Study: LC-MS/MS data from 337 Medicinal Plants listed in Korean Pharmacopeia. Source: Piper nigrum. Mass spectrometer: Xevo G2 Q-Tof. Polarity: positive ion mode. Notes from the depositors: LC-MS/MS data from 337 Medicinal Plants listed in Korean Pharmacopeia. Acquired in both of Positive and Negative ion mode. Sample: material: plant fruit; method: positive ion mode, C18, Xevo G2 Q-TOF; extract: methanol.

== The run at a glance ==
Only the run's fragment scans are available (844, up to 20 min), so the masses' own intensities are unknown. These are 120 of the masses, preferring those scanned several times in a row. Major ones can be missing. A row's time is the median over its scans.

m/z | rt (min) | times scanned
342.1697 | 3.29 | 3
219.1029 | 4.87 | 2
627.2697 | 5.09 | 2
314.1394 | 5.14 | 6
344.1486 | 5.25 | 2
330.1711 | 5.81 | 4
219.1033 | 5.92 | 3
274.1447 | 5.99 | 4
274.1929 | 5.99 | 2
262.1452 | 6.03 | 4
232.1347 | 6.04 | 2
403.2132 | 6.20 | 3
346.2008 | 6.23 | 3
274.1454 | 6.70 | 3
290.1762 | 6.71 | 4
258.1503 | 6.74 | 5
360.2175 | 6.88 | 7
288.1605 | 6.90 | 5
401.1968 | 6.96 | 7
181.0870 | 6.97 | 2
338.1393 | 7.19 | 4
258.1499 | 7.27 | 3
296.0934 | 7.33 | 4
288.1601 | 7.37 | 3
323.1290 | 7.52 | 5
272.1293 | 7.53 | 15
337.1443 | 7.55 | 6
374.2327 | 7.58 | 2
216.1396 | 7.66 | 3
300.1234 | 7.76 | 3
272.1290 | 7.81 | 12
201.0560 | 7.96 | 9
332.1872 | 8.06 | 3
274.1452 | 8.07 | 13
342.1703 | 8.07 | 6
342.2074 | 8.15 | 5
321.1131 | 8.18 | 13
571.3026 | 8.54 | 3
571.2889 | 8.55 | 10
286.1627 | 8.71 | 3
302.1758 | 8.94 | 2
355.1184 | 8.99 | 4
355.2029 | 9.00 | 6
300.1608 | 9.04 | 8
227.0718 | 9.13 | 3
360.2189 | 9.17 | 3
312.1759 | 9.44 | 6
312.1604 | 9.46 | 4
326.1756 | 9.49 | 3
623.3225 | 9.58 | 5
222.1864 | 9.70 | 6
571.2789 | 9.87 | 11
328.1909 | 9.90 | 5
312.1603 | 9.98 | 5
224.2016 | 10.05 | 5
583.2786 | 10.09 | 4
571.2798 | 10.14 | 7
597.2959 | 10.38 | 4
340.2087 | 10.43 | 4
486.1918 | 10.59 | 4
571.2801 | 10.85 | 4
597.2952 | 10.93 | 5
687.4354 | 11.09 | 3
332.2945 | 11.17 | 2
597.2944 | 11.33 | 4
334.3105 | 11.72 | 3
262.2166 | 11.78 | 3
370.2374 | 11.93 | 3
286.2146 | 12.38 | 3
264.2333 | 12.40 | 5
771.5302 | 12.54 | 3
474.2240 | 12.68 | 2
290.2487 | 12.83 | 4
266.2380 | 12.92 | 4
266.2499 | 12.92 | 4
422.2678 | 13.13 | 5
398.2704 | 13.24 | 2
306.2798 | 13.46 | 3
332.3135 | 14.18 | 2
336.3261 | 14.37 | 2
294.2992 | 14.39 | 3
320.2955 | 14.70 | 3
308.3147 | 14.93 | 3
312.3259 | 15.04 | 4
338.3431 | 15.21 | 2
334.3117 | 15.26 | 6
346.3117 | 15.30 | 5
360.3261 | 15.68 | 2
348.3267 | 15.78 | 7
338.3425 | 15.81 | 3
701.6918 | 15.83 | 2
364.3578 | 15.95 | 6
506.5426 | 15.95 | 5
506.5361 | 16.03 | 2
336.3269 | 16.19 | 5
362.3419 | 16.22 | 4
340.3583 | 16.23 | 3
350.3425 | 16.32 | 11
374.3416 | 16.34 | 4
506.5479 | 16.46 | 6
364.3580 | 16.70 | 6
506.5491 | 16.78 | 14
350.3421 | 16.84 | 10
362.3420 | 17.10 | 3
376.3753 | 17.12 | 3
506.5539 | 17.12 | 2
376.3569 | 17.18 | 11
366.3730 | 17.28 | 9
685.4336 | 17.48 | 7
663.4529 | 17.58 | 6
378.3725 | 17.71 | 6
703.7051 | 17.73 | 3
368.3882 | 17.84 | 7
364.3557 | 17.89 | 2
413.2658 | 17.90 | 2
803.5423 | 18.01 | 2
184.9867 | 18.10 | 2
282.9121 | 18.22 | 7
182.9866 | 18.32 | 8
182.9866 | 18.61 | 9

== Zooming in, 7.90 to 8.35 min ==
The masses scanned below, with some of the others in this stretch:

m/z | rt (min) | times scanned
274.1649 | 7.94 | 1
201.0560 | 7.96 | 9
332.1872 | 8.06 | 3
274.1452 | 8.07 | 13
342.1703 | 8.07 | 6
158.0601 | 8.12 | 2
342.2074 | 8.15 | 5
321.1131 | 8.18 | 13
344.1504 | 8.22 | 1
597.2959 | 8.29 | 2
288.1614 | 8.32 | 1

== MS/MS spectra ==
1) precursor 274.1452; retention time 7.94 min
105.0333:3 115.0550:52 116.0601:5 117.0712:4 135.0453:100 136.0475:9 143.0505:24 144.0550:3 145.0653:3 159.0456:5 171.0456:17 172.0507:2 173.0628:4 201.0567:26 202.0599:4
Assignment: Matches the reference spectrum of Piperlonguminine. Formula C16H19NO3, ion [M+H]+, structure CC(C)CNC(=O)C=CC=Cc1ccc2c(c1)OCO2. Belongs to Organoheterocyclic compounds > Benzodioxoles.
Fragment ions:
- m/z 105.0333 C7H5O+
- m/z 115.0550 C9H7+
- m/z 117.0712 C9H9+
- m/z 135.0453 C8H7O2+
- m/z 143.0505 C10H7O+
- m/z 145.0653 C10H9O+
- m/z 159.0456 C10H7O2+
- m/z 171.0456 C11H7O2+
- m/z 201.0567 C12H9O3+ loss of C4H11N

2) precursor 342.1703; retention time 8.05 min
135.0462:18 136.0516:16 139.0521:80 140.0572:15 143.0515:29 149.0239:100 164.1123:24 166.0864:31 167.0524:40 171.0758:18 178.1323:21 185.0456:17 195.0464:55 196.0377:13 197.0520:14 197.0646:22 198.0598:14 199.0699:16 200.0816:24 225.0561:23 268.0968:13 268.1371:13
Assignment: Composition C20H24NO4+; not identified further. This scan alone may not settle the call.

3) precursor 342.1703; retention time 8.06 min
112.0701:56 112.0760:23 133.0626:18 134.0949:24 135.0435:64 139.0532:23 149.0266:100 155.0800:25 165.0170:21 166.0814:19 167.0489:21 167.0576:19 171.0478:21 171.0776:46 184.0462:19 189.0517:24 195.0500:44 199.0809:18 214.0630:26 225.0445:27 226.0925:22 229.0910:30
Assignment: Composition C20H24NO4+; not identified further. This scan alone may not settle the call. Much of the strong signal is not assigned to this ion.

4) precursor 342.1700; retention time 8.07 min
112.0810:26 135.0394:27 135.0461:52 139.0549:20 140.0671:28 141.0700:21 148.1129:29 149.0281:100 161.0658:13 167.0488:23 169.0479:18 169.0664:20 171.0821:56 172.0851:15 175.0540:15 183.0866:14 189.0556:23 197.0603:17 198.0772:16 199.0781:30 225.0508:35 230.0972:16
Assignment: Best ion formula, uncertain: C20H24NO4+.
Fragment ions:
- m/z 135.0461 C8H7O2+
- m/z 139.0549 C11H7+
- m/z 141.0700 C11H9+
- m/z 148.1129 C10H14N+
- m/z 167.0488 C12H7O+
- m/z 169.0664 C12H9O+
- m/z 171.0821 C12H11O+
- m/z 189.0556 C11H9O3+
- m/z 197.0603 C13H9O2+
- m/z 198.0772 C9H12NO4+
- m/z 199.0781 C13H11O2+
- m/z 230.0972 C17H12N+

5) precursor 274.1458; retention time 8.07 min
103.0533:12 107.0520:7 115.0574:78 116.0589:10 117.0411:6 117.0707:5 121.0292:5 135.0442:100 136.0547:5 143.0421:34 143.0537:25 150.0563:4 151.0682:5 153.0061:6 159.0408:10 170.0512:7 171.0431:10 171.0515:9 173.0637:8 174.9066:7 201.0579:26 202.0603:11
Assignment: Ranked ion formulas (unconfirmed): C13H24NO3S+ 0.12.

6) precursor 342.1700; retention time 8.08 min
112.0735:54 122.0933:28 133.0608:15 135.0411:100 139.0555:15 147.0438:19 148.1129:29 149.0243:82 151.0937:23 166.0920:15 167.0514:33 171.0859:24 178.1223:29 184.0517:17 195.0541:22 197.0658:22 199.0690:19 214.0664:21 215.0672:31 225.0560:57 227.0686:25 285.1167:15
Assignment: Best ion formula, uncertain: C20H24NO4+.

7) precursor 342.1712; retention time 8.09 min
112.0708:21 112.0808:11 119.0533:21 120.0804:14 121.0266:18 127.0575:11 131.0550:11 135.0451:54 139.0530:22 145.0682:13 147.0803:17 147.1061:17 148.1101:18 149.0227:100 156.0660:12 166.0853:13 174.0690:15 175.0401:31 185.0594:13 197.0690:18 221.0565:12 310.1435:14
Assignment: Composition C20H24NO4+; not identified further.

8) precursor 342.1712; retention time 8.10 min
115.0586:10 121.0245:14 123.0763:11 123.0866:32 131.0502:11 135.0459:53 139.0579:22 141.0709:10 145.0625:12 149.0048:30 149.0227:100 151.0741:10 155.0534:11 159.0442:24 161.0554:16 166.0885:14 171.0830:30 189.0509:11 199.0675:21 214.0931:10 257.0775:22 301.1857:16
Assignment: Composition C20H24NO4+; not identified further.

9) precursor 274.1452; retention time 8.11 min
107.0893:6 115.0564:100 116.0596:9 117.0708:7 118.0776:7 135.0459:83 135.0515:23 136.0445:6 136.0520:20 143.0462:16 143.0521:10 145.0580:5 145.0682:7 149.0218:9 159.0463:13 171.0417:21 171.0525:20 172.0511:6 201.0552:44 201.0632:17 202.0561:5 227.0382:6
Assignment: By mass alone: 117.0708 C9H9+. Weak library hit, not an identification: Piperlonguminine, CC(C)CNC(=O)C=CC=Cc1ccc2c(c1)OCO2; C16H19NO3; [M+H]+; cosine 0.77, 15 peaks.

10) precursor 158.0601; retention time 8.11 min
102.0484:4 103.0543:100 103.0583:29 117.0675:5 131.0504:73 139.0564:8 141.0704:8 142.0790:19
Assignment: Best ion formula, uncertain: C10H8NO+.
Fragment ions:
- m/z 103.0543 C8H7+ loss of C2HNO
- m/z 131.0504 C9H7O+ loss of HCN

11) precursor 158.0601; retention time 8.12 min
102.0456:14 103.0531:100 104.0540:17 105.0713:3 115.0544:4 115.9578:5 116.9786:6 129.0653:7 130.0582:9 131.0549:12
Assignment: Best ion formula, uncertain: C10H8NO+. This scan alone may not settle the call.

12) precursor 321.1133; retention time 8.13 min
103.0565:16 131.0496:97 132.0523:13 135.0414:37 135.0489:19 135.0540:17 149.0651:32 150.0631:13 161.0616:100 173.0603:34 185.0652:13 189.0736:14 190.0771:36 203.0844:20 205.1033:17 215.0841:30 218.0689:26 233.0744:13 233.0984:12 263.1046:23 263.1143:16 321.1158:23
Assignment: The ion at 161.0616 would be the monomer if this is a proton-bound dimer. Mass differences fit C5H8O4 to 189.0736.

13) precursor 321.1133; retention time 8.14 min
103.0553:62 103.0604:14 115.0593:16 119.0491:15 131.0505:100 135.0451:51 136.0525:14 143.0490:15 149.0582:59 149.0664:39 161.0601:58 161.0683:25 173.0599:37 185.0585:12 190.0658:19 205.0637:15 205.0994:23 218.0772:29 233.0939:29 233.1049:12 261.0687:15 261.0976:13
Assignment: The ion at 161.0601 would be the monomer if this is a proton-bound dimer. By mass alone: 103.0553 C8H7+.

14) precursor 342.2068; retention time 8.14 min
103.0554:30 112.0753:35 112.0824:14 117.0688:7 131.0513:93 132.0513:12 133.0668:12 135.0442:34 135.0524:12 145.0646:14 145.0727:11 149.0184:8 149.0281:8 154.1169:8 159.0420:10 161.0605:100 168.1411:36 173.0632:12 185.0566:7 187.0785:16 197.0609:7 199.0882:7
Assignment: Composition C21H28NO3+; not identified further. Class: Benzodioxoles.
Fragment ions:
- m/z 103.0554 C8H7+
- m/z 112.0753 C6H10NO+
- m/z 131.0513 C9H7O+
- m/z 133.0668 C9H9O+
- m/z 135.0442 C8H7O2+
- m/z 145.0646 C10H9O+
- m/z 161.0605 C10H9O2+
- m/z 197.0609 C13H9O2+

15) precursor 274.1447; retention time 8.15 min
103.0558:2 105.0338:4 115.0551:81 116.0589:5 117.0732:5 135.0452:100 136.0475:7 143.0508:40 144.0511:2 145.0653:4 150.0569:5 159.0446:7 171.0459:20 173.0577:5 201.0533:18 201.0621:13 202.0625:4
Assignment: Piperlonguminine, C16H19NO3, [M+H]+, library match (level 2). SMILES CC(C)CNC(=O)C=CC=Cc1ccc2c(c1)OCO2. Belongs to Organoheterocyclic compounds / Benzodioxoles.
Fragment ions:
- m/z 103.0558 C8H7+
- m/z 105.0338 C7H5O+
- m/z 115.0551 C9H7+
- m/z 135.0452 C8H7O2+
- m/z 143.0508 C10H7O+
- m/z 145.0653 C10H9O+
- m/z 150.0569 C8H8NO2+
- m/z 159.0446 C10H7O2+
- m/z 171.0459 C11H7O2+

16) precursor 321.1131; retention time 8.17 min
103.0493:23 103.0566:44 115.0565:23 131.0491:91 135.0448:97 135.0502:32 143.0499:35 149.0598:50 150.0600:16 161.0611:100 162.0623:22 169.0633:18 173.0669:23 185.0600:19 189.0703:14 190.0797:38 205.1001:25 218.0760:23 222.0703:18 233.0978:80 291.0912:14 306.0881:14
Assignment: Best ion formula, uncertain: C20H17O4+.
Fragment ions:
- m/z 131.0491 C9H7O+
- m/z 135.0448 C8H7O2+
- m/z 143.0499 C10H7O+
- m/z 149.0598 C9H9O2+
- m/z 161.0611 C10H9O2+
- m/z 185.0600 C12H9O2+
- m/z 189.0703 C15H9+
- m/z 233.0978 C17H13O+ loss of C3H4O3

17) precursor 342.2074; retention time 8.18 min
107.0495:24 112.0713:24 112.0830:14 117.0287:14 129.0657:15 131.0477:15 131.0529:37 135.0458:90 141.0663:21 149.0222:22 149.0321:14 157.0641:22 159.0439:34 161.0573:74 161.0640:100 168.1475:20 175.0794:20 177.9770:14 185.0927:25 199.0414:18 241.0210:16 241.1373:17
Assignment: Best ion formula, uncertain: C21H28NO3+. Much of the strong signal is not assigned to this ion.

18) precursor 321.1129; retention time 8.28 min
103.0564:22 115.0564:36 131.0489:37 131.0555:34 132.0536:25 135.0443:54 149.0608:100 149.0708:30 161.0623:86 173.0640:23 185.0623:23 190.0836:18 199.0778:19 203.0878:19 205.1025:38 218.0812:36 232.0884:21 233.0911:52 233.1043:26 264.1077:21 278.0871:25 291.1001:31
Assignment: Best ion formula, uncertain: C20H17O4+.

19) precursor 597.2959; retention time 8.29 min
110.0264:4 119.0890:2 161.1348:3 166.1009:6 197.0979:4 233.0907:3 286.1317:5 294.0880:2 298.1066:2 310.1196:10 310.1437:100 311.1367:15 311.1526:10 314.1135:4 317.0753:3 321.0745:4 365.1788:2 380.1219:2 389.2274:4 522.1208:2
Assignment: Likely Piperanine, O=C(C=CCCc1ccc2c(c1)OCO2)N1CCCCC1 (C17H21NO3, [2M+Na]+). Class: Benzodioxoles. Another ion of the same compound would help confirm this.
Fragment ions:
- m/z 286.1317 C13H20NO6+
- m/z 311.1367 C16H20N2NaO3+

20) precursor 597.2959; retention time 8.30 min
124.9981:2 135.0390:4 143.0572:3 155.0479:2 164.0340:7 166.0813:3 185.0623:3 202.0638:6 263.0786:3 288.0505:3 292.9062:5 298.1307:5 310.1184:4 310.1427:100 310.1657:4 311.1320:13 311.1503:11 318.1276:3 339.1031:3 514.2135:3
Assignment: Likely Piperanine, O=C(C=CCCc1ccc2c(c1)OCO2)N1CCCCC1 (C17H21NO3, [2M+Na]+). Class: Benzodioxoles. Another ion of the same compound would help confirm this.
Fragment ions:
- m/z 202.0638 C13H9NNa+
- m/z 310.1427 C17H21NNaO3+

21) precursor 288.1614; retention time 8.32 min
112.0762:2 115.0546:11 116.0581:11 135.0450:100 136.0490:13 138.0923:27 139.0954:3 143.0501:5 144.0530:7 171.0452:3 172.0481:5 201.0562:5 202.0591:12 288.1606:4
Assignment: Comes out with scan 19, and together they fit one molecule, C17H21NO3, as [2M+Na]+ there and [M+H]+ here. Tentative: Piperanine (C17H21NO3, [M+H]+), C(=CCCc1ccc2c(c1)OCO2)C(=O)N1CCCCC1, or a close isomer. Belongs to Organoheterocyclic compounds > Benzodioxoles.
Fragment ions:
- m/z 135.0450 C8H7O2+
- m/z 138.0923 C8H12NO+
- m/z 288.1606 C17H22NO3+ (precursor)

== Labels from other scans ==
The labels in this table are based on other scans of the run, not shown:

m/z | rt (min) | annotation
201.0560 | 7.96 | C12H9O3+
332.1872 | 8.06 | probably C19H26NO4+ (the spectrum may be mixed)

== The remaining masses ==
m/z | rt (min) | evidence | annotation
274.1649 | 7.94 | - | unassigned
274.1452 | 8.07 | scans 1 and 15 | putatively Piperlonguminine, C16H19NO3 [M+H]+
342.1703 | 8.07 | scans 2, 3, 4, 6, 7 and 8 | probably C20H24NO4+
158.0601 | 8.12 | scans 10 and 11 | tentatively C10H8NO+
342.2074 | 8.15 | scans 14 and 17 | C21H28NO3+
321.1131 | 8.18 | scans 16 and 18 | tentatively C20H17O4+
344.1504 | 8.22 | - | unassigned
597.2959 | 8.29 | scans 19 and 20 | likely Piperanine, C17H21NO3 [2M+Na]+
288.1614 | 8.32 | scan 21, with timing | probably [M+H]+ of the molecule that gives 597.2959 (likely Piperanine)

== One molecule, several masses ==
- At 8.29 min, 2 masses probably come from one molecule, likely Piperanine (C17H21NO3): 597.2959 [2M+Na]+ and 288.1614 [M+H]+.